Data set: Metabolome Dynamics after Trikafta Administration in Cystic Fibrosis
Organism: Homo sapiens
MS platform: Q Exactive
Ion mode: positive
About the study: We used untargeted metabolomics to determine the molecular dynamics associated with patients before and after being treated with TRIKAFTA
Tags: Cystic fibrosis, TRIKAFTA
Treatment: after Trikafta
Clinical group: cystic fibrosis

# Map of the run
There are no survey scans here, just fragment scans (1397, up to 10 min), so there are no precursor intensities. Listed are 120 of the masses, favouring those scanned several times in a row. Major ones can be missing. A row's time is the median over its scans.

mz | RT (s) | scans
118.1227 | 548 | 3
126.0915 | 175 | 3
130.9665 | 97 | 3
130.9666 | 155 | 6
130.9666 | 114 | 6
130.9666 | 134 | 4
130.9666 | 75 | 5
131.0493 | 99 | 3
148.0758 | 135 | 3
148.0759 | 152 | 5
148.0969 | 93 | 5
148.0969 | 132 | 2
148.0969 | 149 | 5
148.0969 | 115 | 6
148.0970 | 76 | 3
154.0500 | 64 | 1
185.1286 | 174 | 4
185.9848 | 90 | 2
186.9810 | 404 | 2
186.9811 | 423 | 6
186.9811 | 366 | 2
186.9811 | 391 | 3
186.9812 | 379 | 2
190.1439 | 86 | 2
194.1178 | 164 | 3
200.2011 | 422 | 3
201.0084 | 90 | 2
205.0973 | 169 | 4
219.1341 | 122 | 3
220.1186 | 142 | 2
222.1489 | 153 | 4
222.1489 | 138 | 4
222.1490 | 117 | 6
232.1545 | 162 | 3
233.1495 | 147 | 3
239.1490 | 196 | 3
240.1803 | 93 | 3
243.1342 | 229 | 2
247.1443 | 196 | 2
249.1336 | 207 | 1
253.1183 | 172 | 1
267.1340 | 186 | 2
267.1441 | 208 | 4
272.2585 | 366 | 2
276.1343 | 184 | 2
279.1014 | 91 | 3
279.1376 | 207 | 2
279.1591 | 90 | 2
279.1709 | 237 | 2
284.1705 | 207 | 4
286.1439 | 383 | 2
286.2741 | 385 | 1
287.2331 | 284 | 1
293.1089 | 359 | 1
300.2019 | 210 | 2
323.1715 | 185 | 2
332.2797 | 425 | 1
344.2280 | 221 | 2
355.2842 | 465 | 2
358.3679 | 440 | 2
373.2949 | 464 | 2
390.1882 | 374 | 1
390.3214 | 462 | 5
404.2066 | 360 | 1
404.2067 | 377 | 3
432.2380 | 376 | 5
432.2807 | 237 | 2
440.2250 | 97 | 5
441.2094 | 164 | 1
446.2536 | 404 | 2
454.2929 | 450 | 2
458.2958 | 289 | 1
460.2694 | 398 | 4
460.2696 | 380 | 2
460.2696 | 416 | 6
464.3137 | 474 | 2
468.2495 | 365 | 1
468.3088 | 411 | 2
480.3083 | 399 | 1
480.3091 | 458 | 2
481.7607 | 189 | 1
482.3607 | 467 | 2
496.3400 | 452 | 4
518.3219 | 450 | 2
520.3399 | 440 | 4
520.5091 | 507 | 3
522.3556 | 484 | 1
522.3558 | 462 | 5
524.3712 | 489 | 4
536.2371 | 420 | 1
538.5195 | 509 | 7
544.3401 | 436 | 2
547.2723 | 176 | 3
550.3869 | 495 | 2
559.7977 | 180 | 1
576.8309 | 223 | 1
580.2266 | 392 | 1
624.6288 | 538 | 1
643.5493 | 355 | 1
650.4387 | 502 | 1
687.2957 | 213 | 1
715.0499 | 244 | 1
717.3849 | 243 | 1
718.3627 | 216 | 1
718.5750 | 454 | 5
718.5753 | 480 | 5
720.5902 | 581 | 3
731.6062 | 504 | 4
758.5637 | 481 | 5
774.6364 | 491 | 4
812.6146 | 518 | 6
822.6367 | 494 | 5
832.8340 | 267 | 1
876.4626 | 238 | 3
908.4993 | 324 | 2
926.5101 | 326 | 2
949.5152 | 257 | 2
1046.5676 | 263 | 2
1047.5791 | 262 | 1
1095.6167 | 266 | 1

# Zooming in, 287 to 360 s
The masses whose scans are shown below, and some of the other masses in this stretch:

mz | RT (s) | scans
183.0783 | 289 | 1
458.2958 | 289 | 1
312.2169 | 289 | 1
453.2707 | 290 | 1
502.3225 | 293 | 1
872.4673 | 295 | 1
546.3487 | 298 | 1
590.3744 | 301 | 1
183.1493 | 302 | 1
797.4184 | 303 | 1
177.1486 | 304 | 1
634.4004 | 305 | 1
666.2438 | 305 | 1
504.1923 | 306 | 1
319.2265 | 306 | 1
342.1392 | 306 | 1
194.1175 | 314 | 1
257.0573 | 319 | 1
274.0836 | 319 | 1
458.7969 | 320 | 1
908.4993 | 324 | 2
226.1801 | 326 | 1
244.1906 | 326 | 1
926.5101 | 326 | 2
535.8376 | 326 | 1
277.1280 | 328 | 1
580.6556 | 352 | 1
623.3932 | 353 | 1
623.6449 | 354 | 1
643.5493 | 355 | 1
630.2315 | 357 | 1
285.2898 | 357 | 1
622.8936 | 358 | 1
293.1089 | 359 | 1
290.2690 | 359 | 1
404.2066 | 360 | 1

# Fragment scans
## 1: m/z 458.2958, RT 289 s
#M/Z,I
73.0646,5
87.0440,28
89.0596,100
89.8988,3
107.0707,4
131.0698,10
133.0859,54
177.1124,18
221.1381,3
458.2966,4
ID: Likely formula C20H40O10 ([M+NH4]+, ion C20H44NO10+).
Chance of each structure:
1,4,7,10,13,16,19,22,25,28-decaoxacyclotriacontane, C1COCCOCCOCCOCCOCCOCCOCCOCCOCCO1 as [M+NH4]+ 15%
NCCOCCOCCOCCOCCOCCOCCOCCOCCOCCO as [M+H]+ 11%
C=COCCOCCOCCOCCOCCOCCOCCOCCOCCO as [M+NH4]+ (in silico) 8%
other 66%
Peaks:
458.2966 precursor
177.1124 C8H17O4+
133.0859 C6H13O3+
131.0698 C6H11O3+
89.0596 C4H9O2+
87.0440 C4H7O2+
73.0646 C4H9O+

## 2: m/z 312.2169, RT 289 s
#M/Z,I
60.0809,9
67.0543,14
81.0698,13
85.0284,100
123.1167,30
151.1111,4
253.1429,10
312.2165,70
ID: CAR 10:2, C17H29NO4, [M+H]+; acylcarnitine by its class-specific fragments.
Peaks:
312.2165 precursor
253.1429 C14H21O4+ loss of C3H9N
123.1167 C9H15+ loss of C8H15NO4
85.0284 C4H5O2+
81.0698 C6H9+
67.0543 C5H7+
60.0809 C3H10N+

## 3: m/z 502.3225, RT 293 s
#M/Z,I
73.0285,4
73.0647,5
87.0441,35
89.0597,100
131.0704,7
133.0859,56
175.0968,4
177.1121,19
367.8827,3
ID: Composition C22H48NO11+; not identified further.
Chance of each structure:
NCCOCCOCCOCCOCCOCCOCCOCCOCCOCCOCCO as [M+H]+ 14%
C=COCCOCCOCCOCCOCCOCCOCCOCCOCCOCCO as [M+NH4]+ 14%
1,4,7,10,13,16,19,22,25,28,31-undecaoxacyclotritriacontane, C1COCCOCCOCCOCCOCCOCCOCCOCCOCCOCCO1 as [M+NH4]+ 6%
CC(C)(C)OC(=O)COCCOCCOCCOCCOCCOCCOCCOCCO as [M+NH4]+ 3%
other 63%
Peaks:
177.1121 C8H17O4+
175.0968 C8H15O4+
133.0859 C6H13O3+
131.0704 C6H11O3+
89.0597 C4H9O2+
87.0441 C4H7O2+
73.0647 C4H9O+

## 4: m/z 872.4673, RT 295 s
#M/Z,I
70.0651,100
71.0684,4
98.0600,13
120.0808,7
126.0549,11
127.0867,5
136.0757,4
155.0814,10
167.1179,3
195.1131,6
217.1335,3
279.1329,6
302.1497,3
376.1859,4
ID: Best ion formula, uncertain: C45H62N9O9+.
Peaks:
376.1859 C19H26N3O5+
195.1131 C10H15N2O2+
155.0814 C7H11N2O2+
127.0867 C6H11N2O+
126.0549 C6H8NO2+
120.0808 C8H10N+
98.0600 C5H8NO+
70.0651 C4H8N+

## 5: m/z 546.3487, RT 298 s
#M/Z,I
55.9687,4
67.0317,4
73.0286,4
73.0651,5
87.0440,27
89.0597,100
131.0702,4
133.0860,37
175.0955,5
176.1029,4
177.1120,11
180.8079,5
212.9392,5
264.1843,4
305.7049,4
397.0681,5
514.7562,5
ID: Likely formula C24H48O12 ([M+NH4]+, ion C24H52NO12+).
Chance of each structure:
C=COCCOCCOCCOCCOCCOCCOCCOCCOCCOCCOCCO as [M+NH4]+ 32%
C1COCCOCCOCCOCCOCCOCCOCCOCCOCCOCCOCCO1 as [M+NH4]+ 7%
NCCOCCOCCOCCOCCOCCOCCOCCOCCOCCOCCOCCO as [M+H]+ 5%
C=CCOCC(O)COCCOCCOCCOCCOCCOCCOCCOCCOCCO as [M+NH4]+ (in silico) 3%
other 53%
Peaks:
177.1120 C8H17O4+
175.0955 C8H15O4+
133.0860 C6H13O3+
131.0702 C6H11O3+
89.0597 C4H9O2+
87.0440 C4H7O2+
73.0651 C4H9O+

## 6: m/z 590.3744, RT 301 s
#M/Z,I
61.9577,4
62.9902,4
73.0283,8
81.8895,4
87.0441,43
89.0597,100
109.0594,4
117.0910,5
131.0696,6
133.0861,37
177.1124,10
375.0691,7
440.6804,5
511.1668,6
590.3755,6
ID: Likely formula C26H52O13 ([M+NH4]+, ion C26H56NO13+).
Chance of each structure:
CC(C)(C)OC(=O)COCCOCCOCCOCCOCCOCCOCCOCCOCCOCCO as [M+NH4]+ 19%
NCCOCCOCCOCCOCCOCCOCCOCCOCCOCCOCCOCCOCCO as [M+H]+ 7%
CCOCCOCCOCCOCCOCCOCCOCCOCCOCCOCCOCCC(=O)OC as [M+NH4]+ 5%
OCCOCCOCCOCCOCCOCCNCCOCCOCCOCCOCCOCCOCCO as [M+H]+ 4%
C1COCCOCCOCCOCCOCCOCCOCCOCCOCCOCCOCCOCCO1 as [M+NH4]+ 4%
other 61%
Peaks:
590.3755 precursor
177.1124 C8H17O4+
133.0861 C6H13O3+
131.0696 C6H11O3+
117.0910 C6H13O2+
89.0597 C4H9O2+
87.0441 C4H7O2+
73.0283 C3H5O2+

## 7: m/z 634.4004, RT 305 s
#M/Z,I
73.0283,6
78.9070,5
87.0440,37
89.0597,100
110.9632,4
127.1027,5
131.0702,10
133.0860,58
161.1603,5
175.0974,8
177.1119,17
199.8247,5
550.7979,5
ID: Likely formula C28H56O14 ([M+NH4]+, ion C28H60NO14+). Class: Carboxylic acids and derivatives.
Chance of each structure for C28H56O14 [M+NH4]+:
CCOCCOCCOCCOCCOCCOCCOCCOCCOCCOCCOCCOCCOC(C)=O 34%
CC(C)(C)OC(=O)COCCOCCOCCOCCOCCOCCOCCOCCOCCOCCOCCO 32%
other 34%
Peaks:
177.1119 C8H17O4+
175.0974 C8H15O4+
133.0860 C6H13O3+
131.0702 C6H11O3+
89.0597 C4H9O2+
87.0440 C4H7O2+
73.0283 C3H5O2+

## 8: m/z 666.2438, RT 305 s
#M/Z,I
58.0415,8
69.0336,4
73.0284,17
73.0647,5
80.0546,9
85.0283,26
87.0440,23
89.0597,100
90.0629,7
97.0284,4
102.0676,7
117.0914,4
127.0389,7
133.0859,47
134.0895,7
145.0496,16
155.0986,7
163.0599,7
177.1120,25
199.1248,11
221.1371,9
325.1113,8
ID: Small ions: 163.0599 C6H11O5+, 145.0496 C6H9O4+, 133.0859 C6H13O3+, 127.0389 C6H7O3+, 89.0597 C4H9O2+, 87.0440 C4H7O2+, 85.0283 C4H5O2+, 73.0284 C3H5O2+. Formula: undetermined. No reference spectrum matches.

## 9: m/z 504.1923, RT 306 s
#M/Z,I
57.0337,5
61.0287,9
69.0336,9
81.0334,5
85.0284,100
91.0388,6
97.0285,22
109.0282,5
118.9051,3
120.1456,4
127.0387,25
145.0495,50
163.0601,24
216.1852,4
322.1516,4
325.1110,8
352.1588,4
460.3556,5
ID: Likely formula C18H30O15 ([M+NH4]+, ion C18H34NO15+).
Peaks:
163.0601 C6H11O5+
145.0495 C6H9O4+
127.0387 C6H7O3+
109.0282 C6H5O2+
97.0285 C5H5O2+
91.0388 C3H7O3+
85.0284 C4H5O2+
81.0334 C5H5O+
69.0336 C4H5O+
61.0287 C2H5O2+
57.0337 C3H5O+

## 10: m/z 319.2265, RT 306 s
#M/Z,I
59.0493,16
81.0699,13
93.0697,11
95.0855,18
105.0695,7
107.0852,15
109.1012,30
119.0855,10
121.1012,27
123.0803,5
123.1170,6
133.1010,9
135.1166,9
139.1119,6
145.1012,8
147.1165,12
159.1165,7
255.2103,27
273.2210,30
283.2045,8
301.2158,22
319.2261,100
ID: Composition C20H31O3+; not identified further.
Peaks:
319.2261 precursor
301.2158 C20H29O2+ loss of H2O
273.2210 C19H29O+ loss of CH2O2
255.2103 C19H27+ loss of CH2O2 + H2O
159.1165 C12H15+ loss of C8H16O3
147.1165 C11H15+ loss of C9H16O3
145.1012 C11H13+ loss of C9H18O3
139.1119 C9H15O+ loss of C11H16O2
135.1166 C10H15+ loss of C10H16O3
133.1010 C10H13+ loss of C10H18O3
123.1170 C9H15+ loss of C11H16O3
123.0803 C8H11O+ loss of C12H20O2
121.1012 C9H13+ loss of C11H18O3
119.0855 C9H11+
109.1012 C8H13+
107.0852 C8H11+
105.0695 C8H9+
95.0855 C7H11+
93.0697 C7H9+
81.0699 C6H9+
59.0493 C3H7O+

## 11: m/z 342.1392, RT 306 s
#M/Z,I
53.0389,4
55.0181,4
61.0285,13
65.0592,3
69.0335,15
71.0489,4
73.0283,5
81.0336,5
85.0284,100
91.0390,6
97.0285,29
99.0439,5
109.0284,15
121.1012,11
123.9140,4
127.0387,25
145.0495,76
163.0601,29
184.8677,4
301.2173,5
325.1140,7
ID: Likely formula C12H20O10 ([M+NH4]+, ion C12H24NO10+).
Chance of each structure for C12H20O10 [M+NH4]+:
bis-fructose 2',1:2,1'-dianhydride, OCC1OC2(COC3(CO2)OC(CO)C(O)C3O)C(O)C1O 11%
OCC1OC(O)C(O)C(O)C1OC1OC2COC(C2O)C1O 10%
OCC1OC2OCC3(OCC(O)C(O)C3O)OC2C(O)C1O 10%
OCC1OC2OC3C(OC(CO)C(O)C3O)OC2C(O)C1O 10%
OCC1OC2OCC3(OC(CO)C(O)C3O)OC2C(O)C1O 9%
other 50%
Peaks:
325.1140 C12H21O10+ loss of NH3
163.0601 C6H11O5+ loss of C6H13NO5
145.0495 C6H9O4+ loss of C6H15NO6
127.0387 C6H7O3+
121.1012 C9H13+
109.0284 C6H5O2+
99.0439 C5H7O2+
97.0285 C5H5O2+
91.0390 C3H7O3+
85.0284 C4H5O2+
81.0336 C5H5O+
73.0283 C3H5O2+
71.0489 C4H7O+
69.0335 C4H5O+
61.0285 C2H5O2+

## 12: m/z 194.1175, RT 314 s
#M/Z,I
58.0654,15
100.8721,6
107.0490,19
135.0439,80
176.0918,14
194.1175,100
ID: Likely formula C11H15NO2 ([M+H]+, ion C11H16NO2+).
Chance of each structure for C11H15NO2 [M+H]+:
Butyl 4-aminobenzoate, CCCCOC(=O)c1ccc(N)cc1 32%
pentyl pyridine-4-carboxylate, CCCCCOC(=O)c1ccncc1 13%
other 55%
Peaks:
194.1175 precursor
135.0439 C8H7O2+ loss of C3H9N
107.0490 C7H7O+ loss of C4H9NO
58.0654 C3H8N+ loss of C8H8O2

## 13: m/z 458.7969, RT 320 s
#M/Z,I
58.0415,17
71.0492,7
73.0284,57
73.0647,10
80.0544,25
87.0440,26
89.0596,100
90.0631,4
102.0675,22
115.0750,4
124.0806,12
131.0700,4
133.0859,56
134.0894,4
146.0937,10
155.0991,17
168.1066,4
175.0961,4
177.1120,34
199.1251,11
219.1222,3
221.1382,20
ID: Small ions: 133.0859 C6H13O3+, 89.0596 C4H9O2+, 87.0440 C4H7O2+, 73.0647 C4H9O+, 73.0284 C3H5O2+, 71.0492 C4H7O+. Formula: undetermined. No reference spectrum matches.

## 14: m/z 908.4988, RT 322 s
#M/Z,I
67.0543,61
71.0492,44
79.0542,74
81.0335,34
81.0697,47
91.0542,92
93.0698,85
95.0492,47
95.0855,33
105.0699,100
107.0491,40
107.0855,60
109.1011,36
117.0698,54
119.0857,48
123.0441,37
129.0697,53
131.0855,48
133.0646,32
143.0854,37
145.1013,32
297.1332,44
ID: Best ion formula, uncertain: C47H74NO16+.
Peaks:
297.1332 C15H21O6+
145.1013 C11H13+
143.0854 C11H11+
133.0646 C9H9O+
131.0855 C10H11+
129.0697 C10H9+
123.0441 C7H7O2+
119.0857 C9H11+
117.0698 C9H9+
109.1011 C8H13+
107.0855 C8H11+
107.0491 C7H7O+
105.0699 C8H9+
95.0855 C7H11+
95.0492 C6H7O+
93.0698 C7H9+
91.0542 C7H7+
81.0697 C6H9+
81.0335 C5H5O+
79.0542 C6H7+
71.0492 C4H7O+
67.0543 C5H7+

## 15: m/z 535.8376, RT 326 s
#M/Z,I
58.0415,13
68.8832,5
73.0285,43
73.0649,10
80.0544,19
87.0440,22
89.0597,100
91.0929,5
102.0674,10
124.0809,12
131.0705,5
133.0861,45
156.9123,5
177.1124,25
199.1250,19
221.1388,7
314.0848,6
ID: Small ions: 133.0861 C6H13O3+, 89.0597 C4H9O2+, 87.0440 C4H7O2+, 73.0649 C4H9O+, 73.0285 C3H5O2+. Formula: undetermined. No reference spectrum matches.

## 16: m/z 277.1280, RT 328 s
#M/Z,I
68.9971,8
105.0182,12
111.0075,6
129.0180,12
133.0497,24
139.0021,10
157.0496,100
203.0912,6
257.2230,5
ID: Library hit: Triethyl citrate; C12H20O7; [M+H]+; O(CC)C(=O)CC(O)(CC(=O)OCC)C(=O)OCC.
Peaks:
203.0912 C9H15O5+ loss of C3H6O2
157.0496 C7H9O4+ loss of C5H12O3
133.0497 C5H9O4+ loss of C7H12O3
129.0180 C5H5O4+ loss of C7H16O3
111.0075 C5H3O3+
105.0182 C3H5O4+ loss of C9H16O3
68.9971 C3HO2+

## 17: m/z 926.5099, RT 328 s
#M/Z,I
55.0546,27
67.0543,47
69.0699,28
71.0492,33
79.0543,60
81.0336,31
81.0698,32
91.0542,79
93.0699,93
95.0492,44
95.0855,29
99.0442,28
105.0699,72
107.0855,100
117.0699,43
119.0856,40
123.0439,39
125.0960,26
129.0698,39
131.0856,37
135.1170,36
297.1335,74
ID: Formula C47H75NO17, ion [M+H]+. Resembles Nystatin (CC1C=CC=CCCC=CC=CC=CC=CC(OC2OC(C)C(O)C(N)C2O)CC2OC(O)(CC(O)C(O)CCC(O)CC(O)CC(O)CC(=O)OC(C)C(C)C1O)CC(O)C2C(=O)O) but not peak for peak; possibly an isomer.
Peaks:
297.1335 C15H21O6+
135.1170 C10H15+
131.0856 C10H11+
129.0698 C10H9+
123.0439 C7H7O2+
119.0856 C9H11+
117.0699 C9H9+
107.0855 C8H11+
105.0699 C8H9+
99.0442 C5H7O2+
95.0855 C7H11+
95.0492 C6H7O+
93.0699 C7H9+
91.0542 C7H7+
81.0698 C6H9+
81.0336 C5H5O+
79.0543 C6H7+
71.0492 C4H7O+
67.0543 C5H7+

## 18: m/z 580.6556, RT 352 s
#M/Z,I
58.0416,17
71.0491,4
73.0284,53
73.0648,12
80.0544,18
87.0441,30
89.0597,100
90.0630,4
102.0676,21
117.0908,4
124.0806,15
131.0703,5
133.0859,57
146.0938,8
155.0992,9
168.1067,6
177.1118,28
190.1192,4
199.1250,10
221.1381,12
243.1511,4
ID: Small ions: 133.0859 C6H13O3+, 131.0703 C6H11O3+, 89.0597 C4H9O2+, 87.0441 C4H7O2+, 73.0648 C4H9O+, 73.0284 C3H5O2+. Formula: undetermined. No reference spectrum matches.

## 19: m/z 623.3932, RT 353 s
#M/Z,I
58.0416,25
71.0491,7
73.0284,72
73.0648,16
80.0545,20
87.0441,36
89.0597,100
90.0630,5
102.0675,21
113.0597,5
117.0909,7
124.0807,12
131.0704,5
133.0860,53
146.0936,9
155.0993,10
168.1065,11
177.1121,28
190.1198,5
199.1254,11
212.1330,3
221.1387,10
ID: Small ions: 133.0860 C6H13O3+, 117.0909 C6H13O2+, 113.0597 C6H9O2+, 89.0597 C4H9O2+, 87.0441 C4H7O2+, 73.0648 C4H9O+, 73.0284 C3H5O2+, 71.0491 C4H7O+. Formula: undetermined. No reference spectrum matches.

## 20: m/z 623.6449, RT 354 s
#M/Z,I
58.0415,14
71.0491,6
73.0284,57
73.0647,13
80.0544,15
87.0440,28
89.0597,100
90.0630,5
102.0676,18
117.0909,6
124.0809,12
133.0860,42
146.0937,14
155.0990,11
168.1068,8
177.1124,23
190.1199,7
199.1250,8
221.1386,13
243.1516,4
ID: Small ions: 133.0860 C6H13O3+, 117.0909 C6H13O2+, 89.0597 C4H9O2+, 87.0440 C4H7O2+, 73.0647 C4H9O+, 73.0284 C3H5O2+, 71.0491 C4H7O+. Formula: undetermined. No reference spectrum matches.

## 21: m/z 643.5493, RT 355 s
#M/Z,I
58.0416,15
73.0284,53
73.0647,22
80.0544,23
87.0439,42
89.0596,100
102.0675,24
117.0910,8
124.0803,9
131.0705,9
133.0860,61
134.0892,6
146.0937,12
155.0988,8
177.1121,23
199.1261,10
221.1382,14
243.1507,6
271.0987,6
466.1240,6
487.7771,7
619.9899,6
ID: Small ions: 133.0860 C6H13O3+, 131.0705 C6H11O3+, 117.0910 C6H13O2+, 89.0596 C4H9O2+, 87.0439 C4H7O2+, 73.0647 C4H9O+, 73.0284 C3H5O2+. Formula: undetermined. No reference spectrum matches.

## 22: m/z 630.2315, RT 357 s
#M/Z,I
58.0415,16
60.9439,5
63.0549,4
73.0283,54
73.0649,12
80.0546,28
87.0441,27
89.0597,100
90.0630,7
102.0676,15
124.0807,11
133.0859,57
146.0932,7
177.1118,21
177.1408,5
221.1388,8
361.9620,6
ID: Small ions: 133.0859 C6H13O3+, 89.0597 C4H9O2+, 87.0441 C4H7O2+, 73.0649 C4H9O+, 73.0283 C3H5O2+. Formula: undetermined. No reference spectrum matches.

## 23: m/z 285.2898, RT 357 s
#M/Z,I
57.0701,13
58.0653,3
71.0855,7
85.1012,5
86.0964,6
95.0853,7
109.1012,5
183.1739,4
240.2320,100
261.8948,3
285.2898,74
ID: Formula C17H36N2O, ion [M+H]+. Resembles N-[3-(Dimethylamino)propyl]dodecanamide (CCCCCCCCCCCC(=O)NCCCN(C)C) but not peak for peak; possibly an isomer. Chain, branch and double-bond positions are not determined.
Peaks:
285.2898 precursor
240.2320 C15H30NO+ loss of C2H7N
183.1739 C12H23O+ loss of C5H14N2
109.1012 C8H13+
95.0853 C7H11+
86.0964 C5H12N+ loss of C12H25NO
85.1012 C6H13+
71.0855 C5H11+
58.0653 C3H8N+
57.0701 C4H9+

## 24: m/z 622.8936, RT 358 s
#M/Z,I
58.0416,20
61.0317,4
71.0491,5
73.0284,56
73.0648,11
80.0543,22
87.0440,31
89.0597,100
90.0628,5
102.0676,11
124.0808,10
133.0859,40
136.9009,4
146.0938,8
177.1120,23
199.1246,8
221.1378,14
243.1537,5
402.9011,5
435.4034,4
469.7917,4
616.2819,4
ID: Small ions: 133.0859 C6H13O3+, 89.0597 C4H9O2+, 87.0440 C4H7O2+, 73.0648 C4H9O+, 73.0284 C3H5O2+. Formula: undetermined. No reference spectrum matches.

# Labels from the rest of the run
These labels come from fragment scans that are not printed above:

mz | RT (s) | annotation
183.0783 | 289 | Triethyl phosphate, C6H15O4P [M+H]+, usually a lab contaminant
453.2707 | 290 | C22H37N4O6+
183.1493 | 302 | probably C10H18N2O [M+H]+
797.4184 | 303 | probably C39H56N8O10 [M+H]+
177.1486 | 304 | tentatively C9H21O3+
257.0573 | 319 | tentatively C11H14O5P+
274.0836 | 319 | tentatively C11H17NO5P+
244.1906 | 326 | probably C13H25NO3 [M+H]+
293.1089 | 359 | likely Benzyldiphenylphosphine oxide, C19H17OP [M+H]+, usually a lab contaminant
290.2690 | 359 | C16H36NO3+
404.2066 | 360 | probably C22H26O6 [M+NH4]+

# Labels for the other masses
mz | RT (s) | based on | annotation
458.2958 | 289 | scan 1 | probably C20H40O10 [M+NH4]+, in a PEG-type series, so probably a contaminant
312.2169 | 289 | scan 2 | CAR 10:2, C17H29NO4 [M+H]+
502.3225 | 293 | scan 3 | C22H48NO11+, in a PEG-type series, so probably a contaminant
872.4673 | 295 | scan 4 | tentatively C45H62N9O9+
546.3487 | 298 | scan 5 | probably C24H48O12 [M+NH4]+, in a PEG-type series, so probably a contaminant
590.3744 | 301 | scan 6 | probably C26H52O13 [M+NH4]+, in a PEG-type series, so probably a contaminant
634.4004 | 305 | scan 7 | probably C28H56O14 [M+NH4]+, in a PEG-type series, so probably a contaminant
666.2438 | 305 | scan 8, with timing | probably [2M+NH4]+ of the molecule that gives 342.1392 (C12H20O10)
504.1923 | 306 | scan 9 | probably C18H30O15 [M+NH4]+
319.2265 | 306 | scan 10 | C20H31O3+
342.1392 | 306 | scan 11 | probably C12H20O10 [M+NH4]+
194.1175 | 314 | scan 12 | probably C11H15NO2 [M+H]+
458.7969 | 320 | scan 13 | not assigned
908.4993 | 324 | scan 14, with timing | probably [M+H-H2O]+ of the molecule that gives 926.5101 (tentatively Nystatin or an isomer)
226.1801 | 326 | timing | probably [M+H-H2O]+ of the molecule that gives 244.1906 (C13H25NO3)
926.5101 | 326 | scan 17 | tentatively Nystatin or an isomer, C47H75NO17 [M+H]+
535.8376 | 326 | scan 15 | not assigned
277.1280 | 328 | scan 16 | putatively Triethyl citrate, C12H20O7 [M+H]+, usually a lab contaminant
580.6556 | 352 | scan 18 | not assigned
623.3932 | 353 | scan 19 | not assigned
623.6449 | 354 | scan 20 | not assigned
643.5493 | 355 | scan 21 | not assigned
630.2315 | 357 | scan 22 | not assigned
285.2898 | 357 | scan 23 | tentatively N-[3-(Dimethylamino)propyl]dodecanamide or an isomer, C17H36N2O [M+H]+, usually a lab contaminant
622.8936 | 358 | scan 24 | not assigned

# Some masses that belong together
- At 306 s, 2 masses probably come from one molecule, C12H20O10: 342.1392 [M+NH4]+ and 666.2438 [2M+NH4]+.
- At 326 s, 2 masses probably come from one molecule, C13H25NO3: 244.1906 [M+H]+ and 226.1801 [M+H-H2O]+.
- At 326 s, 2 masses probably come from one molecule, tentatively Nystatin or an isomer (C47H75NO17): 926.5101 [M+H]+ and 908.4993 [M+H-H2O]+.